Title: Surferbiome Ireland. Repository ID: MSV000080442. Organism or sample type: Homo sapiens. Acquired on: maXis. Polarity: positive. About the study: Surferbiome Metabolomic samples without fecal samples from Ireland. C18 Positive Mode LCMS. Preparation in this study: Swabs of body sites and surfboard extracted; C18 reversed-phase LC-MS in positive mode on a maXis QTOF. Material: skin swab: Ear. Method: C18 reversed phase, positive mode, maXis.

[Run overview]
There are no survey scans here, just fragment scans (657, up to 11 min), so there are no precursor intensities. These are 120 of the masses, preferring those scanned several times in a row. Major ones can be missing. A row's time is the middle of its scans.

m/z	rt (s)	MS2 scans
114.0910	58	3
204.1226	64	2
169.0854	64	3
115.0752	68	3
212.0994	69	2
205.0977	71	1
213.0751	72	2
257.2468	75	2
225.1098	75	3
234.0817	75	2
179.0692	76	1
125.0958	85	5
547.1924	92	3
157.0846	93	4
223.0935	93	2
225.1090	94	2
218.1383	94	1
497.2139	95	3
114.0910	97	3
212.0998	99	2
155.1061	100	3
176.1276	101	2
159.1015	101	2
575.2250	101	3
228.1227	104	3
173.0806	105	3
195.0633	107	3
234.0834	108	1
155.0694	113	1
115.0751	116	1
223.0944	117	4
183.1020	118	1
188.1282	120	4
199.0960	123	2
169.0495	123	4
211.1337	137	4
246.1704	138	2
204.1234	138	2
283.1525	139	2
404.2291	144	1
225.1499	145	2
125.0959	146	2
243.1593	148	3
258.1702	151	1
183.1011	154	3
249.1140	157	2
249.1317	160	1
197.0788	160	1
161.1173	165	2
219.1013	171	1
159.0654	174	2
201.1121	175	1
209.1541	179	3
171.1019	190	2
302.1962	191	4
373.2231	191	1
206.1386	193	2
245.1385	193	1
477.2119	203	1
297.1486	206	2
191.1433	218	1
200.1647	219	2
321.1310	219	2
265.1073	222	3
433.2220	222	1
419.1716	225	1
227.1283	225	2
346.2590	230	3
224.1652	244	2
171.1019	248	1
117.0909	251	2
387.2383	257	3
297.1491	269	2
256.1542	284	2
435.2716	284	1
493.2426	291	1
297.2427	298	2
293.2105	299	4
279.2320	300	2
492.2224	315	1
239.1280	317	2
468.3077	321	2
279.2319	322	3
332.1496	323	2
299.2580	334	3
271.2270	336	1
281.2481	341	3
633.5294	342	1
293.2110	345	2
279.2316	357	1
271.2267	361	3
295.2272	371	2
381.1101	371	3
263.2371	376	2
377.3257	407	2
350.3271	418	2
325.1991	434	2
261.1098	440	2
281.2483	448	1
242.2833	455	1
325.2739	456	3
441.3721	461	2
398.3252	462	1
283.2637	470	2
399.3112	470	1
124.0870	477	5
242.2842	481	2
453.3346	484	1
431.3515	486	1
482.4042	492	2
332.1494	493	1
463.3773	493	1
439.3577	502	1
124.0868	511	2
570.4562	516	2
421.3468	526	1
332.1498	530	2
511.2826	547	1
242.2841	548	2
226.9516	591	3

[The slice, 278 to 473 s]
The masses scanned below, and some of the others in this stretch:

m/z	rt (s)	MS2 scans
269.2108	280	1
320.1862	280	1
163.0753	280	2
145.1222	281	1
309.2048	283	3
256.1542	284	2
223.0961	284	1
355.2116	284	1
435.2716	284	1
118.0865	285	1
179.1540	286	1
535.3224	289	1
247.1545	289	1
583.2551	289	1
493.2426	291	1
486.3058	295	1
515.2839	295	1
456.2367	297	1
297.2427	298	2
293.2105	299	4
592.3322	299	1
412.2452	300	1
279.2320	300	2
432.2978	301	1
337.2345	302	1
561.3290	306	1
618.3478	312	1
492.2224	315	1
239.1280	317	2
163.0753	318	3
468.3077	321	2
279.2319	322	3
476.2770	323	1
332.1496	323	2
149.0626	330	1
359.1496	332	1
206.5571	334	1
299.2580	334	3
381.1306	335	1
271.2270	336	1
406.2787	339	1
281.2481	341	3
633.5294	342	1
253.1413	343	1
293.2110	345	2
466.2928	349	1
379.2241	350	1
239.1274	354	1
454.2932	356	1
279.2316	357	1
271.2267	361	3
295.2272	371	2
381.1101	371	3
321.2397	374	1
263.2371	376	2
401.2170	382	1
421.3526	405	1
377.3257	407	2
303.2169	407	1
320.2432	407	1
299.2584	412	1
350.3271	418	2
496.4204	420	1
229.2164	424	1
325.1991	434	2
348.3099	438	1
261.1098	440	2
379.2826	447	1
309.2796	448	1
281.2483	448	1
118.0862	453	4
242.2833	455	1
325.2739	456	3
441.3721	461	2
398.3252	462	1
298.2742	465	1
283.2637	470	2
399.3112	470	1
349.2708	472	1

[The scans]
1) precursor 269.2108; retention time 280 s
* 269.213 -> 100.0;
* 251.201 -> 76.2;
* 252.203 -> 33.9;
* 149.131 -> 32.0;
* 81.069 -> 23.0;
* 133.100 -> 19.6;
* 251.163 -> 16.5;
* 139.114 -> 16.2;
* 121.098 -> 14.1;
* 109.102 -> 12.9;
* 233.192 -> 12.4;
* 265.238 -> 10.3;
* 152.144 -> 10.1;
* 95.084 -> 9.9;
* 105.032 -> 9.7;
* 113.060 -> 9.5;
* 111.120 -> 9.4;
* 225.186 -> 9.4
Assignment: Best ion formula, uncertain: C16H29O3+.

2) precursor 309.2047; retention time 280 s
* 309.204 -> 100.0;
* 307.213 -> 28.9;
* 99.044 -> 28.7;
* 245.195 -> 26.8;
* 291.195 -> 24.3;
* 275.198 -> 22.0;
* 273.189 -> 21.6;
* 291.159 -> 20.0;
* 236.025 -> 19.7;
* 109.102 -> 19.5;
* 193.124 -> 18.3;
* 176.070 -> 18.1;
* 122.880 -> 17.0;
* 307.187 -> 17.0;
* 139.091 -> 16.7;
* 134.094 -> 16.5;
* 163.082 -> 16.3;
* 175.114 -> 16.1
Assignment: Best ion formula, uncertain: C18H29O4+. This scan alone may not settle the call. Some main peaks are unassigned, so the spectrum may be mixed.

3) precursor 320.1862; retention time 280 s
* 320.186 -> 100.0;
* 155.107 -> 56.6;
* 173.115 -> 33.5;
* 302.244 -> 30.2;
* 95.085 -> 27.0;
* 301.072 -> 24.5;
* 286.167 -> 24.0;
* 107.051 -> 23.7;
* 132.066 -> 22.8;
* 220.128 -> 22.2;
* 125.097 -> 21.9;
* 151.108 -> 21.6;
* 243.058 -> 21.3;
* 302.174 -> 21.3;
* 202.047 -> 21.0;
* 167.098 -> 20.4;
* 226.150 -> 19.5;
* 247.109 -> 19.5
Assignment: Ion C18H26NO4+, likely [M+H]+ of C18H25NO4; structure open. Some main peaks are unassigned, so the spectrum may be mixed.

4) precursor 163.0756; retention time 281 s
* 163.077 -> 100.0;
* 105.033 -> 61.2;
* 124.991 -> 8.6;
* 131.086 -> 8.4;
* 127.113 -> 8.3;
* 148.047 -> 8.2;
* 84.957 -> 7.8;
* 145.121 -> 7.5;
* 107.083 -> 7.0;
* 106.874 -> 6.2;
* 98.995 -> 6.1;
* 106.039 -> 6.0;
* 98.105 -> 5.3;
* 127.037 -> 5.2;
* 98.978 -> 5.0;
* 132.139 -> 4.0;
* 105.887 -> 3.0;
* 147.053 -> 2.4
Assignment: Ion C10H11O2+, likely [M+H]+ of C10H10O2; structure open.

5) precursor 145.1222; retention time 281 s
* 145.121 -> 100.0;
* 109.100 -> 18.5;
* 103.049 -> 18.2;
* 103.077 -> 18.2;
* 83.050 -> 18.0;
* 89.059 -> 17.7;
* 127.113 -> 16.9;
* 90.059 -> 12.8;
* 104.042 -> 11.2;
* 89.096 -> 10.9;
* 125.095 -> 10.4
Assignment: Ion formula C8H17O2+; adduct and structure open. This scan alone may not settle the call.

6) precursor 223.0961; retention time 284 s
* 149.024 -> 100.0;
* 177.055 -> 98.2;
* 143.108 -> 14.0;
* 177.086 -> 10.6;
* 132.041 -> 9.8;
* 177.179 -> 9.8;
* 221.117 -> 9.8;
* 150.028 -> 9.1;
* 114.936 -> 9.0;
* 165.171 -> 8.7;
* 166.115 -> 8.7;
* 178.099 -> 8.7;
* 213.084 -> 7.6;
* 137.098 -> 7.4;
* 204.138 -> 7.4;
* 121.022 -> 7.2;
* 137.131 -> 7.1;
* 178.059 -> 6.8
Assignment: [M+H]+ of C12H14O4; best candidate, uncertain: Diethyl phthalate, CCOC(=O)c1ccccc1C(=O)OCC.
Possible structures for C12H14O4 [M+H]+ (probability):
- Diethyl phthalate, CCOC(=O)c1ccccc1C(=O)OCC: 0.56
- not listed: 0.44
Peak formulas, by exact mass:
- 177.055 C10H9O3+ (C2H6O lost)
- 149.024 C8H5O3+ (C4H10O lost)

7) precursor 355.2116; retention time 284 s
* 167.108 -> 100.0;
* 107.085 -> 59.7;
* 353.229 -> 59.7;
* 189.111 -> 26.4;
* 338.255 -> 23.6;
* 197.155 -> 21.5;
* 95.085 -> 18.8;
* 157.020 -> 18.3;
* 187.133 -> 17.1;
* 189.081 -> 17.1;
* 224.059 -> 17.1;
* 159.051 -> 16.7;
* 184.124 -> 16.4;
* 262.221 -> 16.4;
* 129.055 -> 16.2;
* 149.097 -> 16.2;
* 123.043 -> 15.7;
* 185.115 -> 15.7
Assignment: Best ion formula, uncertain: C19H31O6+. This scan alone may not settle the call.

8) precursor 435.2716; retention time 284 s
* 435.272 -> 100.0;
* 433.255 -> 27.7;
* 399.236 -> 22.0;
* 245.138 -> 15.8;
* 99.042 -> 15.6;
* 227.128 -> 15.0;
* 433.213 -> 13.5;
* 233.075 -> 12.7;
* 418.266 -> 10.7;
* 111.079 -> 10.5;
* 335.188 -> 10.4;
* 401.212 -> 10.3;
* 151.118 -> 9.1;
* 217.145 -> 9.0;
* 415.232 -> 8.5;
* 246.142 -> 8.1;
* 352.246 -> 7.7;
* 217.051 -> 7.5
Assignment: Not annotated.

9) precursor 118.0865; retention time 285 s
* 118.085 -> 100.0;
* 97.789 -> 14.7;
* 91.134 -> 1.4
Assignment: Ion formula C5H12NO2+; adduct and structure open. This scan alone may not settle the call.

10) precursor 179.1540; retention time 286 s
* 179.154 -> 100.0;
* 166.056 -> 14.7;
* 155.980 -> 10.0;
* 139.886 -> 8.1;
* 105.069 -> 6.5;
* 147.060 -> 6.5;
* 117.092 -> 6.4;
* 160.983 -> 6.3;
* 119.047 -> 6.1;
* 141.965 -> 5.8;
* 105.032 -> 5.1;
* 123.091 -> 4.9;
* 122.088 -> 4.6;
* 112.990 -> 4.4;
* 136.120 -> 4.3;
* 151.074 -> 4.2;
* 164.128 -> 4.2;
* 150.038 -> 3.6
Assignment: Best ion formula, uncertain: C11H19N2+. This spectrum alone may not be enough to confirm it.

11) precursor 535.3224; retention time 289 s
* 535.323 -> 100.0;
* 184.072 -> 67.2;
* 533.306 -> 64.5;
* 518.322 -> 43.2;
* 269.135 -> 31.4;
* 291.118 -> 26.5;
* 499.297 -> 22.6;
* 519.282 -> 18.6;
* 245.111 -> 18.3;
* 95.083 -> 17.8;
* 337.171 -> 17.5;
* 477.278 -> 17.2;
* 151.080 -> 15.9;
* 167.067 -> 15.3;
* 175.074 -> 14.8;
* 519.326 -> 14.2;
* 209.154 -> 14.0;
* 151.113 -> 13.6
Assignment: Unassigned.

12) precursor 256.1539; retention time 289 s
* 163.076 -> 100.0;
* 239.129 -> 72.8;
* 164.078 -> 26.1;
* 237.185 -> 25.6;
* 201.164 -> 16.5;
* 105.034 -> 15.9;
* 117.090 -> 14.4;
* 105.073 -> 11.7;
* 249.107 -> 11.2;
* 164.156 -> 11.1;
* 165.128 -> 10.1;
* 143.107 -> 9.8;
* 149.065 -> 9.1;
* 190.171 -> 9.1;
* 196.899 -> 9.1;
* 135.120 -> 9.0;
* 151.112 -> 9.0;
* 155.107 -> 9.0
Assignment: Best ion formula, uncertain: C13H22NO4+.
Peak formulas, by exact mass:
- 239.129 C13H19O4+ (NH3 lost)
- 165.128 C11H17O+ (C2H5NO3 lost)
- 163.076 C10H11O2+
- 155.107 C9H15O2+
- 151.112 C10H15O+
- 143.107 C8H15O2+
- 117.090 C6H13O2+
- 105.034 C7H5O+

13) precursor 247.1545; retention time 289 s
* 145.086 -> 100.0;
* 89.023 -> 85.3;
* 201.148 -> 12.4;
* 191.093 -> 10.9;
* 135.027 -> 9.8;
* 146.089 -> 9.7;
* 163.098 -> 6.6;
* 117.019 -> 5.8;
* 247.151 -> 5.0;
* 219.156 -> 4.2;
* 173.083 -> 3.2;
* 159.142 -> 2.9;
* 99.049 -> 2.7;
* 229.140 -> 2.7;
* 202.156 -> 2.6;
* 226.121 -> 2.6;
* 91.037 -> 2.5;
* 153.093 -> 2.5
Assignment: Best ion formula, uncertain: C12H23O5+. This scan alone may not settle the call.
Possible structures for C12H22O5 [M+H]+ (probability):
- butyl 2-(2-butoxy-2-oxoethoxy)acetate, CCCCOC(=O)COCC(=O)OCCCC: 0.09
- dibutyl (s)-malate, CCCCOC(=O)CC(O)C(=O)OCCCC: 0.07
- not listed: 0.84
Peak formulas, by exact mass:
- 201.148 C11H21O3+ (CH2O2 lost)
- 163.098 C7H15O4+ (C5H8O lost)
- 145.086 C7H13O3+
- 89.023 C3H5O3+

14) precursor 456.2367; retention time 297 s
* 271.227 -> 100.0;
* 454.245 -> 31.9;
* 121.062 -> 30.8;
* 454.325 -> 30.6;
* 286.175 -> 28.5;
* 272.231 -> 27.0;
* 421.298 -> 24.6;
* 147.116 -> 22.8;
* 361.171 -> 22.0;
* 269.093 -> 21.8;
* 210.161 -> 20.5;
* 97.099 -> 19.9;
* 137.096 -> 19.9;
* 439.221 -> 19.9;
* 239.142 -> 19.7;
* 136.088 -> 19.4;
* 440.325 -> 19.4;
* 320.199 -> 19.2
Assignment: Not annotated.

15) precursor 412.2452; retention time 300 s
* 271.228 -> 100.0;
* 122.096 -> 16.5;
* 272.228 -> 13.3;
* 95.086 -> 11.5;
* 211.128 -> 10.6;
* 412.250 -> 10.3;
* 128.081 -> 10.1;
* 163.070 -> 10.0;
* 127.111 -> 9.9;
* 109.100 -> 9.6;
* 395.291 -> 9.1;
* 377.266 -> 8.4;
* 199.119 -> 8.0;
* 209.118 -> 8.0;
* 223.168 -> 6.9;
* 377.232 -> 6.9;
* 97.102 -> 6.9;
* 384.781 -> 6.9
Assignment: LPE 13:0, C18H38NO7P, [M+H]+; lysophosphatidylethanolamine by its class-specific fragments. The spectrum gives chain length, not branching or attachment site.
Peak formulas, by exact mass:
- 412.250 precursor
- 271.228 C16H31O3+
- 209.118 C12H17O3+
- 127.111 C8H15O+
- 122.096 C8H12N+
- 109.100 C8H13+
- 97.102 C7H13+
- 95.086 C7H11+

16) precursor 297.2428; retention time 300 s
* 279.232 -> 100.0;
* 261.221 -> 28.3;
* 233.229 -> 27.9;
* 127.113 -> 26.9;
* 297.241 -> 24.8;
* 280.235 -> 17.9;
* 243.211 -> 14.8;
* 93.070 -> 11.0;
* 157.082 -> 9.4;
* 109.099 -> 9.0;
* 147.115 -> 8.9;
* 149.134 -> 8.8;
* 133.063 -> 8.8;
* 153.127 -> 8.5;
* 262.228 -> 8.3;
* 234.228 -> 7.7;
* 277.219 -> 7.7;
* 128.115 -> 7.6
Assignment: Ion formula C18H33O3+; adduct and structure open.
Peak formulas, by exact mass:
- 297.241 precursor
- 279.232 C18H31O2+ (H2O lost)
- 261.221 C18H29O+ (2 H2O lost)
- 243.211 C18H27+ (3 H2O lost)
- 153.127 C10H17O+
- 127.113 C8H15O+
- 93.070 C7H9+

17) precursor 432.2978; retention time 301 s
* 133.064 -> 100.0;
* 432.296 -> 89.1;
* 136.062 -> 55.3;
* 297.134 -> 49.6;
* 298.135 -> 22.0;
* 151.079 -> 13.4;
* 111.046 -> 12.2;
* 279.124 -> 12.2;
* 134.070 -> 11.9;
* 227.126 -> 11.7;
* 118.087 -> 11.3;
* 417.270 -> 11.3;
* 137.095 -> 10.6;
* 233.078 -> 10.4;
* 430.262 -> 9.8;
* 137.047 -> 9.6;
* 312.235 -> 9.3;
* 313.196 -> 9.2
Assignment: Small ions: 118.087 C5H12NO2+.

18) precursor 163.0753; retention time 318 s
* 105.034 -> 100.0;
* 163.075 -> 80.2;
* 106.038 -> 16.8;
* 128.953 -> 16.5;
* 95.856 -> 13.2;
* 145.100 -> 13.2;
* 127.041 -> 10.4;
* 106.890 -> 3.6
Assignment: Ion C10H11O2+, likely [M+H]+ of C10H10O2; structure open.
Possible structures for C10H10O2 [M+H]+ (probability):
- Benzoylacetone, CC(=O)CC(=O)c1ccccc1: 0.40
- 3-methyl-2,4-benzodioxepine, CC1OC=c2ccccc2=CO1: 0.15
- 1-(7-methoxycyclohepta-1,3,4,6-tetraen-1-yl)ethanone, COC1=CC=C=CC=C1C(C)=O: 0.12
- Allyl benzoate, C=CCOC(=O)c1ccccc1: 0.08
- not listed: 0.25
Peak formulas, by exact mass:
- 163.075 precursor
- 105.034 C7H5O+ (C3H6O lost)

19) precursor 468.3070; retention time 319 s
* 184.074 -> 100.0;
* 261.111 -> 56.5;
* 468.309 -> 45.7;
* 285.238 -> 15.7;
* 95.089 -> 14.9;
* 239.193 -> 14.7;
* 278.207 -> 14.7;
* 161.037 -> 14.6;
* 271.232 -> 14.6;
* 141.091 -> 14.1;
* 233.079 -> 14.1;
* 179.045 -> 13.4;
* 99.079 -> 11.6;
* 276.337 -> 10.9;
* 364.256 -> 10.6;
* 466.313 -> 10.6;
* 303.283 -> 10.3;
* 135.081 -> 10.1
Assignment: Best ion formula, uncertain: C22H47NO7P+. Likely class: Glycerophospholipids. This scan alone may not settle the call.
Peak formulas, by exact mass:
- 468.309 precursor
- 261.111 C8H22O7P+
- 233.079 C6H18O7P+
- 184.074 C5H15NO4P+
- 161.037 C6H10O3P+
- 141.091 C8H13O2+
- 135.081 C9H11O+

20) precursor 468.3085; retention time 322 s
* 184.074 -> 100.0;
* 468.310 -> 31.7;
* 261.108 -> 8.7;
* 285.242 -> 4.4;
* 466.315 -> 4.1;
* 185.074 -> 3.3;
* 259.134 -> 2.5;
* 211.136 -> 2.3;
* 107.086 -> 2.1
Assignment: Ion formula C22H47NO7P+; adduct and structure open. Likely class: Glycerophospholipids.
Peak formulas, by exact mass:
- 468.310 precursor
- 285.242 C17H33O3+
- 261.108 C8H22O7P+
- 184.074 C5H15NO4P+

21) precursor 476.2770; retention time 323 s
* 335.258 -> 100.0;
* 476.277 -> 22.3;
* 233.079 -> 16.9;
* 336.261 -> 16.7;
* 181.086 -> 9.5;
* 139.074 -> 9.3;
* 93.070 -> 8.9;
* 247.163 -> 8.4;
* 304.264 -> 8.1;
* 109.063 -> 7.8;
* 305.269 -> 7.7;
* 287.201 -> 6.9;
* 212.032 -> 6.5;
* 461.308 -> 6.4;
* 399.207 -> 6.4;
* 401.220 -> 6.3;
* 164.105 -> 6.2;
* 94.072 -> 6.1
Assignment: [M+H]+ of LPE 18:3, C23H42NO7P (rule-based lipid annotation). The chain is known only by its carbons and double bonds.
Peak formulas, by exact mass:
- 476.277 precursor
- 335.258 C21H35O3+
- 305.269 C17H37O4+
- 304.264 C20H34NO+
- 212.032 C5H11NO6P+
- 181.086 C10H13O3+
- 93.070 C7H9+

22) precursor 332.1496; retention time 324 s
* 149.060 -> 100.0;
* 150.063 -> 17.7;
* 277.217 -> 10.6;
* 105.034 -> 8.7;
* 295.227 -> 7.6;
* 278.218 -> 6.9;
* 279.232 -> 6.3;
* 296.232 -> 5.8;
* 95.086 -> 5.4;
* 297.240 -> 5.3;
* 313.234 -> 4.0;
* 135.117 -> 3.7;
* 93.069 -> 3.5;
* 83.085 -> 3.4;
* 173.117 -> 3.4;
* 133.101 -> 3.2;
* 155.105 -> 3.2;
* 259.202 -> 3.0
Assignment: Ion formula C18H22NO5+; adduct and structure open.
Peak formulas, by exact mass:
- 149.060 C9H9O2+
- 105.034 C7H5O+
- 95.086 C7H11+

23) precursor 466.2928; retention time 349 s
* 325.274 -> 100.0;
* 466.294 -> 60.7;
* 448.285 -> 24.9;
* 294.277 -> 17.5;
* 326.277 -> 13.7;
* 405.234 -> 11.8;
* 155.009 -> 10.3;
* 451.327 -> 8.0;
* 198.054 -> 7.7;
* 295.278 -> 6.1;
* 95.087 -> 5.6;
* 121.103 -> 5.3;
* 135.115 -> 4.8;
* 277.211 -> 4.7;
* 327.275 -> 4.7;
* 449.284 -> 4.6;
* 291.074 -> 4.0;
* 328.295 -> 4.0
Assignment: Level 3: LPE 17:1 | C22H44NO7P | [M+H]+. Double-bond position and branching are not determined.
Peak formulas, by exact mass:
- 466.294 precursor
- 448.285 C22H43NO6P+ (H2O lost)
- 325.274 C20H37O3+

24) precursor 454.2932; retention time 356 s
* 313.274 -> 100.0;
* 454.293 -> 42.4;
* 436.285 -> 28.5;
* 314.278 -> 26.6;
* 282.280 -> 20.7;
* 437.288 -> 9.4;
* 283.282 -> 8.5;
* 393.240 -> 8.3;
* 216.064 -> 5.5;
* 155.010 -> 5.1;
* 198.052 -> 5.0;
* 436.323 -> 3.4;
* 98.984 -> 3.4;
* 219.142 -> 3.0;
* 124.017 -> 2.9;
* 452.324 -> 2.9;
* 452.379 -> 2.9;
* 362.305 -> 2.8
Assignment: [M+H]+ of LPE 16:0, C21H44NO7P (rule-based lipid annotation).
Peak formulas, by exact mass:
- 454.293 precursor
- 436.285 C21H43NO6P+ (H2O lost)
- 393.240 C19H38O6P+ (C2H7NO lost)
- 313.274 C19H37O3+
- 282.280 C18H36NO+
- 198.052 C5H13NO5P+
- 155.010 C3H8O5P+

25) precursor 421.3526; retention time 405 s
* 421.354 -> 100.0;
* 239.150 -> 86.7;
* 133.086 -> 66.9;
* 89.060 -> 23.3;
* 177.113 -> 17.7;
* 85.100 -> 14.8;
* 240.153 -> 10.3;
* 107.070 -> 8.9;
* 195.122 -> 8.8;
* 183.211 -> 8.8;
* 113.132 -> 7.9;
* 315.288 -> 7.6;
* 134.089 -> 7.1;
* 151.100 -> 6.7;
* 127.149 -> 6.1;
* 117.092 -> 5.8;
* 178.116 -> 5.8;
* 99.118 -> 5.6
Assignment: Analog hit: Laureth-5 | CCCCCCCCCCCCOCCOCCOCCOCCOCCO | [M+H]+ | delta +14.0157 | +CH2. Likely C23H48O6, observed as [M+H]+. The link is tentative.
Peak formulas, by exact mass:
- 421.354 precursor
- 239.150 C10H23O6+
- 195.122 C8H19O5+
- 183.211 C13H27+
- 127.149 C9H19+
- 117.092 C6H13O2+
- 113.132 C8H17+
- 99.118 C7H15+
- 85.100 C6H13+

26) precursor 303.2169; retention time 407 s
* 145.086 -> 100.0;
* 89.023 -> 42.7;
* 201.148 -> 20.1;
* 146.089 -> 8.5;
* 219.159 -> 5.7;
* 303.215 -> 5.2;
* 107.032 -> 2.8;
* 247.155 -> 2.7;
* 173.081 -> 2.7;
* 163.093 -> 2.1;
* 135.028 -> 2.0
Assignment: Ion C16H31O5+, likely [M+H]+ of C16H30O5; structure open. Likely class: Fatty Acyls.
Possible structures for C16H30O5 [M+H]+ (probability):
- dibutyl 2-butoxybutanedioate, CCCCOC(=O)CC(OCCCC)C(=O)OCCCC: 0.50
- bis(2-methylpropyl) 2-(2-methylpropoxy)butanedioate, CC(C)COC(=O)CC(OCC(C)C)C(=O)OCC(C)C: 0.15
- not listed: 0.35
Peak formulas, by exact mass:
- 303.215 precursor
- 219.159 C11H23O4+ (C5H8O lost)
- 201.148 C11H21O3+
- 145.086 C7H13O3+
- 89.023 C3H5O3+

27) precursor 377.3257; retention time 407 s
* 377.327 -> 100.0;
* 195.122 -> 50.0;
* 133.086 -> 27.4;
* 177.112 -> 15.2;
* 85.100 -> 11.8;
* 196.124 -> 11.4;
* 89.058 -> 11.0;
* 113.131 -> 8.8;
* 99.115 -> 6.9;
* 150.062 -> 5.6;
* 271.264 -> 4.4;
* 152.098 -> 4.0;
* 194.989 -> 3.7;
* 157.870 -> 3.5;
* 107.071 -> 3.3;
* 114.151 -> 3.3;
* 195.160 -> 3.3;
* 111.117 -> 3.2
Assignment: Ion C21H45O5+, likely [M+H]+ of C21H44O5; structure open. Likely class: Organooxygen compounds.
Possible structures for C21H44O5 [M+H]+ (probability):
- 2-[2-[2-(2-tridecoxyethoxy)ethoxy]ethoxy]ethanol, CCCCCCCCCCCCCOCCOCCOCCOCCO: 0.43
- 2-[2-[2-[2-(11-methyldodecoxy)ethoxy]ethoxy]ethoxy]ethanol, CC(C)CCCCCCCCCCOCCOCCOCCOCCO: 0.05
- not listed: 0.52
Peak formulas, by exact mass:
- 377.327 precursor
- 271.264 C17H35O2+
- 195.122 C8H19O5+
- 111.117 C8H15+
- 107.071 C4H11O3+
- 85.100 C6H13+

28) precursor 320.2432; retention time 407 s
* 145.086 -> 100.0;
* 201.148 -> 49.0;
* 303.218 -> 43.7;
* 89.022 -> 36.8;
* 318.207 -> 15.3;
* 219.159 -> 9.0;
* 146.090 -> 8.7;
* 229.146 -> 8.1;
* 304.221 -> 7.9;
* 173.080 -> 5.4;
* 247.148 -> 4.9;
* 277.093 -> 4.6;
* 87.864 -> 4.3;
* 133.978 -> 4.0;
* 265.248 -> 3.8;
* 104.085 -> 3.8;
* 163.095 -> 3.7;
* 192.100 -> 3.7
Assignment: Appears at about the same time as scan 26, and the two masses fit one molecule, C16H30O5, as [M+H]+ there and [M+NH4]+ here. So this ion is probably C16H34NO5+.
Peak formulas, by exact mass:
- 303.218 C16H31O5+ (NH3 lost)
- 219.159 C11H23O4+
- 201.148 C11H21O3+
- 173.080 C8H13O4+
- 145.086 C7H13O3+
- 89.022 C3H5O3+

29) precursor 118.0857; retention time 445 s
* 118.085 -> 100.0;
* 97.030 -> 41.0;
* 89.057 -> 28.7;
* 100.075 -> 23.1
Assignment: Best ion formula, uncertain: C5H12NO2+. This scan alone may not settle the call.

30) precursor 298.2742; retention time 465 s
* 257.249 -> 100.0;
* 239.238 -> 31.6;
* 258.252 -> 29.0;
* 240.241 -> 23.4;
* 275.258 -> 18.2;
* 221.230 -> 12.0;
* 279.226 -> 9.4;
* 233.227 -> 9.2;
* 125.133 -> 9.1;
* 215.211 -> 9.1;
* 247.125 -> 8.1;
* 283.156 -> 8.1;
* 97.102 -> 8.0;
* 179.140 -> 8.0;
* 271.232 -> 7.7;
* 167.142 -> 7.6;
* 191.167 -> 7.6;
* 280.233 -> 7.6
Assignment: Ion formula C18H36NO2+; adduct and structure open.
Peak formulas, by exact mass:
- 257.249 C16H33O2+ (C2H3N lost)
- 239.238 C16H31O+ (C2H5NO lost)
- 233.227 C17H29+
- 125.133 C9H17+
- 97.102 C7H13+

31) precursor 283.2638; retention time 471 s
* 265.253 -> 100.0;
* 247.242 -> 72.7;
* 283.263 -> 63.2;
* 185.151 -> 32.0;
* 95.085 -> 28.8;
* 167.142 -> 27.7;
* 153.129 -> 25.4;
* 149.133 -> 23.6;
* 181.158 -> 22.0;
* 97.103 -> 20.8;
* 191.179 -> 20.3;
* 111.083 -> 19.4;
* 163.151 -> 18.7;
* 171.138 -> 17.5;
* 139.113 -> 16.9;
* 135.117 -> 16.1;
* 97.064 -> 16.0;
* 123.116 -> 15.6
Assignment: Ion C18H35O2+, likely [M+H]+ of C18H34O2; structure open.
Peak formulas, by exact mass:
- 283.263 precursor
- 265.253 C18H33O+ (H2O lost)
- 247.242 C18H31+ (2 H2O lost)
- 181.158 C12H21O+
- 171.138 C10H19O2+
- 167.142 C11H19O+
- 149.133 C11H17+
- 139.113 C9H15O+
- 135.117 C10H15+
- 123.116 C9H15+
- 95.085 C7H11+

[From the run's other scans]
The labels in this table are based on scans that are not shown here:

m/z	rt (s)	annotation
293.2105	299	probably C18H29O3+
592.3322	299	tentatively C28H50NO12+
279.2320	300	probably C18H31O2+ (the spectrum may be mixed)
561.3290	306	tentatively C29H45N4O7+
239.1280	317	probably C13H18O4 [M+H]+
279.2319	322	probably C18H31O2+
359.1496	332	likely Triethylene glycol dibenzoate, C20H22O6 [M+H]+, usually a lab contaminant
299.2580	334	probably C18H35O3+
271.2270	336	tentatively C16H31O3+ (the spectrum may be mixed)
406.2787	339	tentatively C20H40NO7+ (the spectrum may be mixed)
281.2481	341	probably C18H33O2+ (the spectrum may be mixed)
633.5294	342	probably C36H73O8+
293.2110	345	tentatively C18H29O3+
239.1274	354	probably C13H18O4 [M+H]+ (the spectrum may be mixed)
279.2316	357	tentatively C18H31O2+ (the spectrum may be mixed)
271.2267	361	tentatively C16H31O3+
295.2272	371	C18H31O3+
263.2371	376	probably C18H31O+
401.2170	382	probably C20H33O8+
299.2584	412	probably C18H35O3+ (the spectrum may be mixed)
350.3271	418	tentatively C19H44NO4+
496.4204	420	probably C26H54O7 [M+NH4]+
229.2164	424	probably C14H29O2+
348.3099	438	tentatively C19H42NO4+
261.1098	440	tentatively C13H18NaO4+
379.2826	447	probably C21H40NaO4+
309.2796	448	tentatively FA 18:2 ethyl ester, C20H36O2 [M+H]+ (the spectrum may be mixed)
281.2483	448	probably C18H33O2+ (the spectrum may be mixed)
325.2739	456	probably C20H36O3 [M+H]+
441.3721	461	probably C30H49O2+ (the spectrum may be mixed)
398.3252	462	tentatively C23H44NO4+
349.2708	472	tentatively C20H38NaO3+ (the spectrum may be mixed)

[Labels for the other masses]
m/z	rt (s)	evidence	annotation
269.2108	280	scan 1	tentatively C16H29O3+
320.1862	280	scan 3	probably C18H25NO4 [M+H]+ (the spectrum may be mixed)
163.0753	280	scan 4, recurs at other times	probably C10H10O2 [M+H]+ (perhaps background, or a peak's tail)
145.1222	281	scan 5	probably C8H17O2+
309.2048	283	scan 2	tentatively C18H29O4+ (the spectrum may be mixed)
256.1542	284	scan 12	tentatively C13H22NO4+
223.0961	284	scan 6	tentatively Diethyl phthalate, C12H14O4 [M+H]+, usually a lab contaminant
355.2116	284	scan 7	tentatively C19H31O6+
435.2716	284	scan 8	not assigned
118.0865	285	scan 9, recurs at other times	probably C5H12NO2+ (perhaps background, or a peak's tail)
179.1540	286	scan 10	tentatively C11H19N2+
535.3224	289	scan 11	not assigned
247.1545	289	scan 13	tentatively C12H23O5+
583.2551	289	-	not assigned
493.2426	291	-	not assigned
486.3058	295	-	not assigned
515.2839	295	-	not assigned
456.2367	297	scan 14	not assigned
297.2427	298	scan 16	C18H33O3+
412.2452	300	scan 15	LPE 13:0, C18H38NO7P [M+H]+
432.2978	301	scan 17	not assigned
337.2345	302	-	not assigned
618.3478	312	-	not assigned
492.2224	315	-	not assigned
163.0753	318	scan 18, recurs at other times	probably C10H10O2 [M+H]+ (perhaps background, or a peak's tail)
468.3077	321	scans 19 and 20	tentatively C22H47NO7P+
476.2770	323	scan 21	LPE 18:3, C23H42NO7P [M+H]+
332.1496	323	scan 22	C18H22NO5+
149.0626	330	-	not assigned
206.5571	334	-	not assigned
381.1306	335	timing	probably [M+Na]+ of the molecule that gives 359.1496 (likely Triethylene glycol dibenzoate), usually a lab contaminant
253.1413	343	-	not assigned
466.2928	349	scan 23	LPE 17:1, C22H44NO7P [M+H]+
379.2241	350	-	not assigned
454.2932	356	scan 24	LPE 16:0, C21H44NO7P [M+H]+
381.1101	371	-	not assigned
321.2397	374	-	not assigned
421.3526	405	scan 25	probably C23H48O6 [M+H]+
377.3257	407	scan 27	probably C21H44O5 [M+H]+
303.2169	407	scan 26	probably C16H30O5 [M+H]+
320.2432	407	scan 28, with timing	probably [M+NH4]+ of the molecule that gives 303.2169 (C16H30O5)
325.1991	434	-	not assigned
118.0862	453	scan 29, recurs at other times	tentatively C5H12NO2+ (perhaps background, or a peak's tail)
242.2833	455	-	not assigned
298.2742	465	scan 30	C18H36NO2+
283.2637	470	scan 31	probably C18H34O2 [M+H]+
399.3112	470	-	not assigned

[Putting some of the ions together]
- At 332 s, 2 masses probably come from one molecule, likely Triethylene glycol dibenzoate (C20H22O6), usually a lab contaminant: 359.1496 [M+H]+ and 381.1306 [M+Na]+.
- At 407 s, 2 masses probably come from one molecule, C16H30O5: 303.2169 [M+H]+ and 320.2432 [M+NH4]+.